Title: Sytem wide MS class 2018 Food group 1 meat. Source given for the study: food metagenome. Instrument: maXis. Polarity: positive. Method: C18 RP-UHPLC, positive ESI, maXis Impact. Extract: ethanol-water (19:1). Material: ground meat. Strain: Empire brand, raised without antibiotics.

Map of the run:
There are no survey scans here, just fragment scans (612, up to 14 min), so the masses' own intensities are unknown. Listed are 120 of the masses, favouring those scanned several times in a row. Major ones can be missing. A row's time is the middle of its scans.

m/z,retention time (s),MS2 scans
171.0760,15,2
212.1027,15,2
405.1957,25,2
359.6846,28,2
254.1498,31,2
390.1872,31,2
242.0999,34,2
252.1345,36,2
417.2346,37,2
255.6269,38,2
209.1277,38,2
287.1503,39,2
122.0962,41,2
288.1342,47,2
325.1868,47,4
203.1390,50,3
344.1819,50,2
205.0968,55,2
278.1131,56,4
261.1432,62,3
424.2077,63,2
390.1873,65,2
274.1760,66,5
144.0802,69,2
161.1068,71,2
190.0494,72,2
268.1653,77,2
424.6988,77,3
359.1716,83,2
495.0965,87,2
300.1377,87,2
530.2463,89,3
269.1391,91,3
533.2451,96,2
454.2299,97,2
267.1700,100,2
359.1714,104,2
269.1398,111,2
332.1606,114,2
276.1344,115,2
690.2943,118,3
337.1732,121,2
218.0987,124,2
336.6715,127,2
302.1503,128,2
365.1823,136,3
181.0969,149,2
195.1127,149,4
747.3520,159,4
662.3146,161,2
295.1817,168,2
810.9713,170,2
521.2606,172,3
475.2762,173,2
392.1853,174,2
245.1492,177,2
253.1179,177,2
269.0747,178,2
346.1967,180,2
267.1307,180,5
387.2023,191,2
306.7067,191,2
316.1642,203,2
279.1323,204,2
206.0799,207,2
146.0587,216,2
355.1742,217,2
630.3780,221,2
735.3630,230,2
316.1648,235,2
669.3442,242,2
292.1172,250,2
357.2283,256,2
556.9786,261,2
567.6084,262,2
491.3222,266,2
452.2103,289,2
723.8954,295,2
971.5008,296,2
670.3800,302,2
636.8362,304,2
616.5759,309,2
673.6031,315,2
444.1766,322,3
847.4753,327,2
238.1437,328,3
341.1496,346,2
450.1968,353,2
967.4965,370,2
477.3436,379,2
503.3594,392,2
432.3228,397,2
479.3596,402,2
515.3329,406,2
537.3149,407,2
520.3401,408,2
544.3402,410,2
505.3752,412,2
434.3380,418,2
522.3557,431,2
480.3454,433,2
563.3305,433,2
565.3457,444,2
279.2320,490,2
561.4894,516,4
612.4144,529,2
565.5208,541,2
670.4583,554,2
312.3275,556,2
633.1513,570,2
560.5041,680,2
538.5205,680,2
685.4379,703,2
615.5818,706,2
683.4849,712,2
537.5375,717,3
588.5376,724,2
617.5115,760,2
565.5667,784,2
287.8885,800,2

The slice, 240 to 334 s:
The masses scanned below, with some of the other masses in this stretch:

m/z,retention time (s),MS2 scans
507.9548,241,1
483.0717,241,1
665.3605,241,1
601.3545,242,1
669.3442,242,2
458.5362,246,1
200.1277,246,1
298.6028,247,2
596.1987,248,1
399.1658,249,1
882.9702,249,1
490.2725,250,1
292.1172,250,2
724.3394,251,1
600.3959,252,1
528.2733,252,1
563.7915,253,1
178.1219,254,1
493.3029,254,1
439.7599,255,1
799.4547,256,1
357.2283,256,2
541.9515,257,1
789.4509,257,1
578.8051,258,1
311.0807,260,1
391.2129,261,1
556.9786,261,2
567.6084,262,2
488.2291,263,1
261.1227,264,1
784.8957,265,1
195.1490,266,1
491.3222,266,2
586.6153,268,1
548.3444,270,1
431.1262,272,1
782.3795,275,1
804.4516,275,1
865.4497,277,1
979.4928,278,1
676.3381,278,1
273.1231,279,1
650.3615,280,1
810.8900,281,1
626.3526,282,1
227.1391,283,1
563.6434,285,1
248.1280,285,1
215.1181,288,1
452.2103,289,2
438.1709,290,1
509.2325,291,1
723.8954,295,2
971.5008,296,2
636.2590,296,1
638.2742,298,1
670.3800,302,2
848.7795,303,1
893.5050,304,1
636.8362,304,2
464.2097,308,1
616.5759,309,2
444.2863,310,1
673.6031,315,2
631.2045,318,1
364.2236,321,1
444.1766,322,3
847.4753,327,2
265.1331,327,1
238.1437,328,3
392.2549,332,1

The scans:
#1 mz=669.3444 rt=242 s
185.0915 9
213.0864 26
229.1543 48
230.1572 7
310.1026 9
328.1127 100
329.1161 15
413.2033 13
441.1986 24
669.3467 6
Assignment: Ion C30H49N6O11+, likely [M+H]+ of C30H48N6O11; structure open. (p = 0.94).
Peak assignments: m/z 185.0915 C8H13N2O3+; m/z 213.0864 C9H13N2O4+; m/z 229.1543 C11H21N2O3+; m/z 310.1026 C13H16N3O6+; m/z 441.1986 C19H29N4O8+; m/z 669.3467 precursor

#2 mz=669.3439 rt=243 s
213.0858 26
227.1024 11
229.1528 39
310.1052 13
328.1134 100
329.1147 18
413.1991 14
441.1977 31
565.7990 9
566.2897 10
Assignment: Ion C30H49N6O11+, likely [M+H]+ of C30H48N6O11; structure open. (p = 0.90).
Peak assignments: m/z 213.0858 C9H13N2O4+; m/z 441.1977 C19H29N4O8+

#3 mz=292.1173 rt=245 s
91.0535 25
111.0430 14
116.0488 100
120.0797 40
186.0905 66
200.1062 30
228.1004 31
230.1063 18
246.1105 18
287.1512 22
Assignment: Ion C15H18NO5+, likely [M+H]+ of C15H17NO5; structure open. (p = 0.90).
Peak assignments: m/z 91.0535 C7H7+; m/z 111.0430 C6H7O2+; m/z 116.0488 C8H6N+; m/z 120.0797 C8H10N+; m/z 186.0905 C12H12NO+; m/z 200.1062 C13H14NO+ (loss of C2H4O4); m/z 228.1004 C14H14NO2+ (loss of CH2O2 + H2O)

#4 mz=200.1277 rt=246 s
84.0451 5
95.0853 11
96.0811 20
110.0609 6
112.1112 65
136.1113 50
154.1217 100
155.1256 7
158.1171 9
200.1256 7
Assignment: Ion C10H18NO3+, likely [M+H]+ of C10H17NO3; structure open. (p = 0.73). Likely class: Carboxylic acids and derivatives.
Structure candidates for C10H17NO3 [M+H]+, most likely first: 3-methyl-2-[[(Z)-4-oxopent-2-en-2-yl]amino]butanoic acid, CC(=O)C=C(C)NC(C(=O)O)C(C)C, p=0.45; something else, p=0.55
Peak assignments: m/z 84.0451 C4H6NO+; m/z 95.0853 C7H11+; m/z 96.0811 C6H10N+; m/z 110.0609 C6H8NO+ (loss of C4H10O2); m/z 112.1112 C7H14N+ (loss of C3H4O3); m/z 136.1113 C9H14N+ (loss of CH2O2 + H2O); m/z 154.1217 C9H16NO+ (loss of CH2O2); m/z 158.1171 C8H16NO2+ (loss of C2H2O); m/z 200.1256 precursor

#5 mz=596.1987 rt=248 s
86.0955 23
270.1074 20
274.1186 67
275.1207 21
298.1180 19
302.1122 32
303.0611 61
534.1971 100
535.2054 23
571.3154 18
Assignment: Small ions: 86.0955 C5H12N+. Possible markers: 86.0955 (leucine or isoleucine immonium). Formula: undetermined. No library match.

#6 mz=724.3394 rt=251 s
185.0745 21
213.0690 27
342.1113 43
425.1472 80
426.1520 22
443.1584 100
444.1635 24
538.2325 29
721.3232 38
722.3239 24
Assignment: Formula: undetermined. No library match.

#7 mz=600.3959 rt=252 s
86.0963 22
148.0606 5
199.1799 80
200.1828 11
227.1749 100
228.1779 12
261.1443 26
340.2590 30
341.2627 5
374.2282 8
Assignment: Ion C29H54N5O8+, likely [M+H]+ of C29H53N5O8; structure open. (p = 0.97).
Peak assignments: m/z 86.0963 C5H12N+; m/z 199.1799 C11H23N2O+; m/z 227.1749 C12H23N2O2+; m/z 261.1443 C11H21N2O5+; m/z 340.2590 C18H34N3O3+; m/z 374.2282 C17H32N3O6+

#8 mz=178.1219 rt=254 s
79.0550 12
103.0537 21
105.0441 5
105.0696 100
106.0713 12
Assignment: Composition C11H16NO+; not identified further. (p = 1.00). Likely class: Benzene and substituted derivatives.
Peak assignments: m/z 79.0550 C6H7+ (loss of C5H9NO); m/z 103.0537 C8H7+ (loss of C3H9NO); m/z 105.0696 C8H9+ (loss of C3H7NO)

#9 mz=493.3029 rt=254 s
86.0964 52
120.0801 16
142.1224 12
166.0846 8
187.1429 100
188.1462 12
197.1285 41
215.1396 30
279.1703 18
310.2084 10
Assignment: Ion C25H41N4O6+, likely [M+H]+ of C25H40N4O6; structure open. (p = 0.98).
Peak assignments: m/z 86.0964 C5H12N+; m/z 120.0801 C8H10N+; m/z 142.1224 C8H16NO+; m/z 187.1429 C9H19N2O2+; m/z 197.1285 C10H17N2O2+; m/z 215.1396 C10H19N2O3+; m/z 279.1703 C15H23N2O3+

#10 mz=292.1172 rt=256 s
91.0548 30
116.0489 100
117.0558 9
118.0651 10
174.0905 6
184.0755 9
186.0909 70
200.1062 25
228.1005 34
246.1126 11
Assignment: Ion C15H18NO5+, likely [M+H]+ of C15H17NO5; structure open. (p = 0.92).
Peak assignments: m/z 91.0548 C7H7+; m/z 116.0489 C8H6N+; m/z 118.0651 C8H8N+; m/z 174.0905 C11H12NO+; m/z 184.0755 C12H10NO+; m/z 186.0909 C12H12NO+; m/z 200.1062 C13H14NO+ (loss of C2H4O4); m/z 228.1005 C14H14NO2+ (loss of CH2O2 + H2O); m/z 246.1126 C14H16NO3+ (loss of CH2O2)

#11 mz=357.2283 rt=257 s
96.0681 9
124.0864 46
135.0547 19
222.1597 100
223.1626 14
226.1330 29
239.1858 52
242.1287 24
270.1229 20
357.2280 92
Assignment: Small ions: 124.0864 C6H10N3+. Ranked ion formulas (unconfirmed): C20H29N4O2+, score 0.25. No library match.

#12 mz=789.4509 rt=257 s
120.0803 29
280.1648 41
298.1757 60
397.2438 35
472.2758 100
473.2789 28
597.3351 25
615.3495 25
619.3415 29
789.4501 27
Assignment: Ion C38H61N8O10+, likely [M+H]+ of C38H60N8O10; structure open. (p = 0.96). Likely class: Polypeptides.
Peak assignments: m/z 120.0803 C8H10N+; m/z 280.1648 C14H22N3O3+; m/z 472.2758 C21H38N5O7+; m/z 789.4501 precursor

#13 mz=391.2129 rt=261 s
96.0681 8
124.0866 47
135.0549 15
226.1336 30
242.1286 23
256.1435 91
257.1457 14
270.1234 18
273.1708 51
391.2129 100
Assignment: Tentative composition C23H27N4O2+. (p = 0.69).
Peak assignments: m/z 124.0866 C6H10N3+; m/z 135.0549 C7H7N2O+; m/z 226.1336 C14H16N3+; m/z 242.1286 C14H16N3O+; m/z 256.1435 C15H18N3O+; m/z 270.1234 C15H16N3O2+; m/z 273.1708 C15H21N4O+; m/z 391.2129 precursor

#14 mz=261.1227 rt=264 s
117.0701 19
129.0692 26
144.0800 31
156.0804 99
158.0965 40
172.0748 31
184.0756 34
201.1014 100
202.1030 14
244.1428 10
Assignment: Precursor loses C2H4O2 to 201.1014. Ranked ion formulas (unconfirmed): C14H17N2O3+, score 0.67. Assuming C14H17N2O3+: peaks explained: 201.1014 C12H13N2O+, 184.0756 C12H10NO+, 172.0748 C11H10NO+, 158.0965 C11H12N+, 156.0804 C11H10N+, 144.0800 C10H10N+, 129.0692 C10H9+, 117.0701 C9H9+. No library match.

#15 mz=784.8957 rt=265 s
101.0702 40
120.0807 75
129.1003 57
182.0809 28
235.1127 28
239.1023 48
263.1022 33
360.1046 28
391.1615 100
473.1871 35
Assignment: Small ions: 120.0807 C8H10N+, 101.0702 C4H9N2O+. Possible markers: 120.0807 (phenylalanine immonium). Formula: undetermined. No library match.

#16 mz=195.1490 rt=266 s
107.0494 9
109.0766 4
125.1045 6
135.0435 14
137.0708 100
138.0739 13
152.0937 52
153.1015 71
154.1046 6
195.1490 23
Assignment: Composition C11H19N2O+; not identified further. (p = 1.00).
Peak assignments: m/z 107.0494 C7H7O+ (loss of C4H12N2); m/z 109.0766 C6H9N2+ (loss of C5H10O); m/z 137.0708 C7H9N2O+ (loss of C4H10); m/z 152.0937 C8H12N2O+•; m/z 153.1015 C8H13N2O+ (loss of C3H6); m/z 195.1490 precursor

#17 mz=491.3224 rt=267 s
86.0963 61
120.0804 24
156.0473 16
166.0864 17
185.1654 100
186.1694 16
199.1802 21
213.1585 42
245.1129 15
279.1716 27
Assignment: [M+H]+ of C26H42N4O5; a weak lead is CC(C)CC(N)C(=O)NC(CC(C)C)C(=O)NC(C(=O)NC(Cc1ccccc1)C(=O)O)C(C)C or something close to it. (p = 0.52). Likely class: Polypeptides.
Peak assignments: m/z 86.0963 C5H12N+; m/z 120.0804 C8H10N+; m/z 166.0864 C9H12NO2+; m/z 185.1654 C10H21N2O+; m/z 199.1802 C11H23N2O+; m/z 213.1585 C11H21N2O2+; m/z 245.1129 C10H17N2O5+; m/z 279.1716 C15H23N2O3+

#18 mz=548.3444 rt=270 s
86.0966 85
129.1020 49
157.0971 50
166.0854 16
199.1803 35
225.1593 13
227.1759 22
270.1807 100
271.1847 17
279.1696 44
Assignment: Ion C28H46N5O6+, likely [M+H]+ of C28H45N5O6; structure open. (p = 1.00).
Peak assignments: m/z 86.0966 C5H12N+; m/z 129.1020 C6H13N2O+; m/z 157.0971 C7H13N2O2+; m/z 166.0854 C9H12NO2+; m/z 199.1803 C11H23N2O+; m/z 225.1593 C12H21N2O2+; m/z 227.1759 C12H23N2O2+; m/z 270.1807 C13H24N3O3+; m/z 279.1696 C15H23N2O3+

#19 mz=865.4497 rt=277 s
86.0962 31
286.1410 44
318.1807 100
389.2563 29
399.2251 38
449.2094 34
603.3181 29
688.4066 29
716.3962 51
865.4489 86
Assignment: Small ions: 86.0962 C5H12N+. Possible markers: 86.0962 (leucine or isoleucine immonium). Formula: undetermined. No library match.

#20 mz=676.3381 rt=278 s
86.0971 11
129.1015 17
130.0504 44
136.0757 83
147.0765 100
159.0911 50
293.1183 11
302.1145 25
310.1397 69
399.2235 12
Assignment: Small ions: 159.0911 C10H11N2+, 136.0757 C8H10NO+, 130.0504 C5H8NO3+, 86.0971 C5H12N+. Possible markers: 159.0911 (tryptophan immonium), 136.0757 (tyrosine immonium). Formula: undetermined. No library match.

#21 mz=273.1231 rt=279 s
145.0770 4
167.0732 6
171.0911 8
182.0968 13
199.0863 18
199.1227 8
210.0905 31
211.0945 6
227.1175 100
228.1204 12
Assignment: Composition C15H17N2O3+; not identified further. (p = 1.00).
Peak assignments: m/z 171.0911 C11H11N2+; m/z 182.0968 C13H12N+ (loss of C2H5NO3); m/z 199.0863 C12H11N2O+ (loss of C3H6O2); m/z 199.1227 C13H15N2+ (loss of C2H2O3); m/z 210.0905 C14H12NO+ (loss of CH5NO2); m/z 227.1175 C14H15N2O+ (loss of CH2O2)

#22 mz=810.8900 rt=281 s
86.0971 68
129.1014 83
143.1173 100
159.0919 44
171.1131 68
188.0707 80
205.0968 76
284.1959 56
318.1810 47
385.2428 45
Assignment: Small ions: 86.0971 C5H12N+. Possible markers: 86.0971 (leucine or isoleucine immonium). Formula: undetermined. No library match.

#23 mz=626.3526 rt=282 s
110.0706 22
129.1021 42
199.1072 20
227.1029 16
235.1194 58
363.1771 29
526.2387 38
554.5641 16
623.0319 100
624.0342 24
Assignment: Small ions: 110.0706 C5H8N3+. Possible markers: 110.0706 (histidine immonium). Formula: undetermined. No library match.

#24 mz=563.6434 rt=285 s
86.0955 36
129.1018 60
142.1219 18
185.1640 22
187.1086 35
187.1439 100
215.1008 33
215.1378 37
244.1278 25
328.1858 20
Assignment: Small ions: 86.0955 C5H12N+. Possible markers: 86.0955 (leucine or isoleucine immonium). Formula: undetermined. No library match.

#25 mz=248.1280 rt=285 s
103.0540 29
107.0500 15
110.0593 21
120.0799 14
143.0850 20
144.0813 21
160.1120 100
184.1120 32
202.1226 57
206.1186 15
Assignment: Ion C14H18NO3+, likely [M+H]+ of C14H17NO3; structure open. (p = 0.95). Likely class: Carboxylic acids and derivatives.
Structure candidates for C14H17NO3 [M+H]+, most likely first: 2-(4-oxopent-2-en-2-ylamino)-3-phenylpropanoic acid, CC(=O)C=C(C)NC(Cc1ccccc1)C(=O)O, p=0.44; something else, p=0.56
Peak assignments: m/z 103.0540 C8H7+; m/z 110.0593 C6H8NO+; m/z 120.0799 C8H10N+; m/z 143.0850 C11H11+; m/z 144.0813 C10H10N+; m/z 160.1120 C11H14N+ (loss of C3H4O3); m/z 184.1120 C13H14N+ (loss of CH2O2 + H2O); m/z 202.1226 C13H16NO+ (loss of CH2O2); m/z 206.1186 C12H16NO2+ (loss of C2H2O)

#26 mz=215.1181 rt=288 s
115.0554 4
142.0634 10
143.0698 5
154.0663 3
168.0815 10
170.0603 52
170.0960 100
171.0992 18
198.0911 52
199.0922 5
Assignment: Ion C13H15N2O+, likely [M+H]+ of C13H14N2O; structure open. (p = 0.77).
Peak assignments: m/z 168.0815 C12H10N+ (loss of CH5NO); m/z 170.0603 C11H8NO+ (loss of C2H7N); m/z 170.0960 C12H12N+ (loss of CH3NO); m/z 198.0911 C13H12NO+ (loss of NH3)

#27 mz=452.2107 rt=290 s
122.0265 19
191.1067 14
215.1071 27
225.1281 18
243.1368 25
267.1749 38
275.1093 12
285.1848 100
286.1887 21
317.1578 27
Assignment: Ion C23H34NO6S+, likely [M+H]+ of C23H33NO6S; structure open. (p = 0.92).
Peak assignments: m/z 122.0265 C3H8NO2S+; m/z 191.1067 C12H15O2+; m/z 215.1071 C14H15O2+; m/z 225.1281 C16H17O+; m/z 243.1368 C16H19O2+; m/z 267.1749 C19H23O+; m/z 275.1093 C16H19O2S+; m/z 285.1848 C19H25O2+; m/z 317.1578 C19H25O2S+

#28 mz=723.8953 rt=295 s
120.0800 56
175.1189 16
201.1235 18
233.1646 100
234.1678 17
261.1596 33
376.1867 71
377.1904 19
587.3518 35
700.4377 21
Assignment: Small ions: 120.0800 C8H10N+. Possible markers: 120.0800 (phenylalanine immonium). Formula: undetermined. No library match.

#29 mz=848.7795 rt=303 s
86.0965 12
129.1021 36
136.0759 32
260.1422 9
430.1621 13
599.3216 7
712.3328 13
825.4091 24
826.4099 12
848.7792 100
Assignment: Small ions: 136.0759 C8H10NO+, 86.0965 C5H12N+. Possible markers: 136.0759 (tyrosine immonium), 86.0965 (leucine or isoleucine immonium). Formula: undetermined. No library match.

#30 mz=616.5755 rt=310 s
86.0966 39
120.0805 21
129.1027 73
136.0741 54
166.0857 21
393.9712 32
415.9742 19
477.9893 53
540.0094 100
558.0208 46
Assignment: Small ions: 129.1027 C6H13N2O+, 120.0805 C8H10N+, 86.0966 C5H12N+. Possible markers: 120.0805 (phenylalanine immonium), 86.0966 (leucine or isoleucine immonium). Formula: undetermined. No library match.

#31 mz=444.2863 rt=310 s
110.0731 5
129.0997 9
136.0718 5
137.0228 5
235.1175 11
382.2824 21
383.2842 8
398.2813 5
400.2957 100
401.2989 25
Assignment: Precursor loses CO2 to 400.2957. Ranked ion formulas (unconfirmed): C25H38N3O4+, score 0.41. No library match.

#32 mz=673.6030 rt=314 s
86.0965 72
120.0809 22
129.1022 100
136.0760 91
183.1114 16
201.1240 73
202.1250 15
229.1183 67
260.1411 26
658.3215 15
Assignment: Small ions: 136.0760 C8H10NO+, 129.1022 C6H13N2O+, 120.0809 C8H10N+, 86.0965 C5H12N+. Possible markers: 136.0760 (tyrosine immonium), 120.0809 (phenylalanine immonium), 86.0965 (leucine or isoleucine immonium). Formula: undetermined. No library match.

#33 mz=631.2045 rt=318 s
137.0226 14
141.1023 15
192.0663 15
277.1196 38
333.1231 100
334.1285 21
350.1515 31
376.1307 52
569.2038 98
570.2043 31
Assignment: Small ions: 141.1023 C7H13N2O+. Ranked ion formulas (unconfirmed): C32H31N4O10+, score 0.10. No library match.

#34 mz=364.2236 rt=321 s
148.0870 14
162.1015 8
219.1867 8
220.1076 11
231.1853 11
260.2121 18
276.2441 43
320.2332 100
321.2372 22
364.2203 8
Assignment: Precursor loses CO2 to 320.2332. Small ions: 162.1015 C9H12N3+. Ranked ion formulas (unconfirmed): C19H30N3O4+, score 0.31. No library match.

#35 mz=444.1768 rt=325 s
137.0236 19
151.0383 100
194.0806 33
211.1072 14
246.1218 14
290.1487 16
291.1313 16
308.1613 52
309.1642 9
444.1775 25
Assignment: Ion C22H26N3O7+, likely [M+H]+ of C22H25N3O7; structure open. (p = 0.91).
Structure candidates for C22H25N3O7 [M+H]+, most likely first: Photobactin, CC1OC(c2cccc(O)c2O)=NC1C(=O)NCCCCNC(=O)c1cccc(O)c1O, p=0.10; something else, p=0.90
Peak assignments: m/z 137.0236 C7H5O3+; m/z 151.0383 C8H7O3+; m/z 194.0806 C10H12NO3+; m/z 211.1072 C10H15N2O3+; m/z 290.1487 C15H20N3O3+; m/z 444.1775 precursor

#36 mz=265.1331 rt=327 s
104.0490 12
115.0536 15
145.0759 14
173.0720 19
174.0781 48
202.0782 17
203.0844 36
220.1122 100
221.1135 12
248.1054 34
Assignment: Ion C17H17N2O+, likely [M+H]+ of C17H16N2O; structure open. (p = 0.97).
Peak assignments: m/z 104.0490 C7H6N+; m/z 115.0536 C9H7+; m/z 145.0759 C9H9N2+; m/z 174.0781 C10H10N2O+•; m/z 202.0782 C16H10+•; m/z 203.0844 C16H11+ (loss of CH6N2O); m/z 220.1122 C16H14N+ (loss of CH3NO); m/z 248.1054 C17H14NO+ (loss of NH3)

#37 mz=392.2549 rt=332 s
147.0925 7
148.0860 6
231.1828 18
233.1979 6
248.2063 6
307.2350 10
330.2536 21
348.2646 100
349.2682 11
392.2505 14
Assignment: Tentative composition C21H34N3O4+. (p = 0.85).
Structure candidates for C21H33N3O4 [M+H]+, most likely first: CN=C(N)N1CCCC2(C1)C1CCC(C)C23CC(O)(COC)C(C(=O)O)=C3C1, p=0.21; something else, p=0.79
Peak assignments: m/z 147.0925 C9H11N2+; m/z 148.0860 C8H10N3+; m/z 330.2536 C20H32N3O+ (loss of CH2O3); m/z 348.2646 C20H34N3O2+ (loss of CO2); m/z 392.2505 precursor

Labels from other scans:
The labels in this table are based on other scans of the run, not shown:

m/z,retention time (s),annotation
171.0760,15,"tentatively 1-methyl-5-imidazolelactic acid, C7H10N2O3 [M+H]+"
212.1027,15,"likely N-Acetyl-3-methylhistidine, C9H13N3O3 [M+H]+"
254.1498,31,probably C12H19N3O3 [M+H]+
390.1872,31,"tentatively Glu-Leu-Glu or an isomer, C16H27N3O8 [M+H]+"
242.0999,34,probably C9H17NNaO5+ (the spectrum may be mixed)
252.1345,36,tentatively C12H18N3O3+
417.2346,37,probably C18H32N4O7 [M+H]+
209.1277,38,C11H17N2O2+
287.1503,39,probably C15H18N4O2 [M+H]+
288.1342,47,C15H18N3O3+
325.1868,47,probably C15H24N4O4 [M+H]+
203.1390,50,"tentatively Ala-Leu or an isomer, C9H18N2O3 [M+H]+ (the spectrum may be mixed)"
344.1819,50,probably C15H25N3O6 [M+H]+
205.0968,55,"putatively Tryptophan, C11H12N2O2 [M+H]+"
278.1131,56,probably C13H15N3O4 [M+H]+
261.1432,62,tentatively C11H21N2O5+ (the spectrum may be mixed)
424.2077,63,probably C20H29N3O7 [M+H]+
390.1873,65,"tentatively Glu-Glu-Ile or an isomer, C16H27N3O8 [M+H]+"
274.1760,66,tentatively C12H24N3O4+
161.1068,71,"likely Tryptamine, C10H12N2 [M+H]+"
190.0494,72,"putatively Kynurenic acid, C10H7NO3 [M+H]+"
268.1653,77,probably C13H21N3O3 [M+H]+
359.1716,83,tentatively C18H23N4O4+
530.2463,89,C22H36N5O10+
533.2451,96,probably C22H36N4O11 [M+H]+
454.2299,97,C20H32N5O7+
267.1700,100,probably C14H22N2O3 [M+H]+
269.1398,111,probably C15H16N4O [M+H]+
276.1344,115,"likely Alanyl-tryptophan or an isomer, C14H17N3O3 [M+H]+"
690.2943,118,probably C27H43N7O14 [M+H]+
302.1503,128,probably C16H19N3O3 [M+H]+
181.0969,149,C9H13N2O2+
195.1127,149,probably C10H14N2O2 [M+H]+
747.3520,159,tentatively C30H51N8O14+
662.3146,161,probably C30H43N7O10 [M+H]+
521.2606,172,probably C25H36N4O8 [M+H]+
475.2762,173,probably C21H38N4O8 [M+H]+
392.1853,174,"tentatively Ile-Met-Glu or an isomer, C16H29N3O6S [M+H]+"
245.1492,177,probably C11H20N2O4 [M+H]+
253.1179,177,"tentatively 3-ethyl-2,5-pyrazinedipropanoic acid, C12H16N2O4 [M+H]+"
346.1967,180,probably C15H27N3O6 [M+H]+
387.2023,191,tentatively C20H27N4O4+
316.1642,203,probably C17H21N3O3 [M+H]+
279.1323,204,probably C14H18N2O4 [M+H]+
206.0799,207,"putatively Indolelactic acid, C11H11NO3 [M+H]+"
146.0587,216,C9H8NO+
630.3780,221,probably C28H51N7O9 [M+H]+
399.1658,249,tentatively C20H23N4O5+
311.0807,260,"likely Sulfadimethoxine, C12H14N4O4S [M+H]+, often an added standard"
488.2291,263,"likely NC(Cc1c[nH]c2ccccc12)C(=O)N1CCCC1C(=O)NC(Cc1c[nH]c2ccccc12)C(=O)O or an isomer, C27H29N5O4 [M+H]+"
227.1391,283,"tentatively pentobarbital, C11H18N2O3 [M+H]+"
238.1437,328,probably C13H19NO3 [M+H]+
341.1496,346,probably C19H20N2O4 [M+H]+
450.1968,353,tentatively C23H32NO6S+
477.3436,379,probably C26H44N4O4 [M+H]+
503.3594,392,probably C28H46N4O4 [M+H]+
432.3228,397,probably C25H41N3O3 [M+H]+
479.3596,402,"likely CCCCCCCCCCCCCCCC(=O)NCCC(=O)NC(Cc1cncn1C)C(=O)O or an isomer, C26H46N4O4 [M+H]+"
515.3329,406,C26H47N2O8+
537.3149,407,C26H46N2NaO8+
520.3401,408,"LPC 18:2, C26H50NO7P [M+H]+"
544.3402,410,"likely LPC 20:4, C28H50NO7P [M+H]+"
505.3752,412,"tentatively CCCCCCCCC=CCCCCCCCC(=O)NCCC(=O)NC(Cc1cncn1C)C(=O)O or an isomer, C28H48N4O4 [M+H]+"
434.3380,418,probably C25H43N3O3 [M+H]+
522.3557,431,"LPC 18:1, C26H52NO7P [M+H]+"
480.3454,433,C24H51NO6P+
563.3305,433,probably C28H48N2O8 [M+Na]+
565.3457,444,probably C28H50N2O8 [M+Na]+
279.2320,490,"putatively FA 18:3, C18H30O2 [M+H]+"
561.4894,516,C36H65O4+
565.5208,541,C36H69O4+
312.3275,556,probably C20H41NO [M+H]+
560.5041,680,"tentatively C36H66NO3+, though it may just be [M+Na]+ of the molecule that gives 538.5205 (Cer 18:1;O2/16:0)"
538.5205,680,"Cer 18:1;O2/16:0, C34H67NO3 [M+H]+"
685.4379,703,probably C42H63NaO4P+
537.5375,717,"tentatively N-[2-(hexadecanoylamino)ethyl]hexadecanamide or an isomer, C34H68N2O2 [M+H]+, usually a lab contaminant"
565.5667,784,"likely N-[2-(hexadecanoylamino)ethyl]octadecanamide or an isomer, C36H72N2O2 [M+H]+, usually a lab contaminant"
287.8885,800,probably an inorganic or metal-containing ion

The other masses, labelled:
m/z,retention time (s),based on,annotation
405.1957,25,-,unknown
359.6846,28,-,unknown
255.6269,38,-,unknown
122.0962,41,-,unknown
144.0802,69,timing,probably [M+H-NH3]+ of the molecule that gives 161.1068 (likely Tryptamine)
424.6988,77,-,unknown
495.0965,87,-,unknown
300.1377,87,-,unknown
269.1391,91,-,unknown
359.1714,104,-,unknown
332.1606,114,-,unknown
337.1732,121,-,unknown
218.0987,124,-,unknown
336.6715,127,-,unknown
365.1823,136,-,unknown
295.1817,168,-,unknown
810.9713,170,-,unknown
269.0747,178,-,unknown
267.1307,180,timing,probably [M+Na]+ of the molecule that gives 245.1492 (C11H20N2O4)
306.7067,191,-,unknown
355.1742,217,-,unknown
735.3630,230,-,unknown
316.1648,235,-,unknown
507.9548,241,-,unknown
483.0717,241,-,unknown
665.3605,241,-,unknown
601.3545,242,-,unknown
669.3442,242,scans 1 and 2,probably C30H48N6O11 [M+H]+
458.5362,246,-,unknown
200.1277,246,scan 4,probably C10H17NO3 [M+H]+
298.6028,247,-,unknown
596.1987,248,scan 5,unknown
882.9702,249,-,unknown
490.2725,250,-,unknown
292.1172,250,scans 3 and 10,probably C15H17NO5 [M+H]+
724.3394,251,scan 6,unknown
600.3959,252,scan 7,probably C29H53N5O8 [M+H]+
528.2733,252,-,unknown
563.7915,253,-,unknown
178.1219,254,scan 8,C11H16NO+
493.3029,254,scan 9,probably C25H40N4O6 [M+H]+
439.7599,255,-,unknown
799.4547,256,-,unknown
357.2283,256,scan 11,unknown
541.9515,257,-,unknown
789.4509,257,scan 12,probably C38H60N8O10 [M+H]+
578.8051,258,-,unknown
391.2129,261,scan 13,tentatively C23H27N4O2+
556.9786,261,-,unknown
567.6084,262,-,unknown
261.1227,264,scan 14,unknown
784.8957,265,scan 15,unknown
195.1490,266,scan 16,C11H19N2O+
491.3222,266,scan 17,"tentatively CC(C)CC(N)C(=O)NC(CC(C)C)C(=O)NC(C(=O)NC(Cc1ccccc1)C(=O)O)C(C)C or an isomer, C26H42N4O5 [M+H]+"
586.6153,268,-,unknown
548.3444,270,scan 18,probably C28H45N5O6 [M+H]+
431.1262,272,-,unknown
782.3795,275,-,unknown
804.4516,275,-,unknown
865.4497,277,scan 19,unknown
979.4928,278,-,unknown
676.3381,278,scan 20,unknown
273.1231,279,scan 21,C15H17N2O3+
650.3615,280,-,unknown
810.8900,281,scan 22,unknown
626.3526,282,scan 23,unknown
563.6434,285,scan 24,unknown
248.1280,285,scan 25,probably C14H17NO3 [M+H]+
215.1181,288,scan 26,probably C13H14N2O [M+H]+
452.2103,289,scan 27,probably C23H33NO6S [M+H]+
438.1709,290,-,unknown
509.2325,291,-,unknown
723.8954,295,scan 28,unknown
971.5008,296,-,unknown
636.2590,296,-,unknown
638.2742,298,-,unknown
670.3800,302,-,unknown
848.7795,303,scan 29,unknown
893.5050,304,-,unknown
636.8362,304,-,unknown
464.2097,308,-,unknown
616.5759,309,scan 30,unknown
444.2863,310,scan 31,unknown
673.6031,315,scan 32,unknown
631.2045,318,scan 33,unknown
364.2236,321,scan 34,unknown
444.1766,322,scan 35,probably C22H25N3O7 [M+H]+
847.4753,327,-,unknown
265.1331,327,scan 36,probably C17H16N2O [M+H]+
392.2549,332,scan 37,tentatively C21H34N3O4+
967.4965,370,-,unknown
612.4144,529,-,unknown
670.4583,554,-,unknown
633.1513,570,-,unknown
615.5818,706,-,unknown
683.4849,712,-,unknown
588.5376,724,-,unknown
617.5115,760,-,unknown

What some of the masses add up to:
- At 71 s, 2 masses probably come from one molecule, likely Tryptamine (C10H12N2): 161.1068 [M+H]+ and 144.0802 [M+H-NH3]+.
- At 177 s, 2 masses probably come from one molecule, C11H20N2O4: 245.1492 [M+H]+ and 267.1307 [M+Na]+.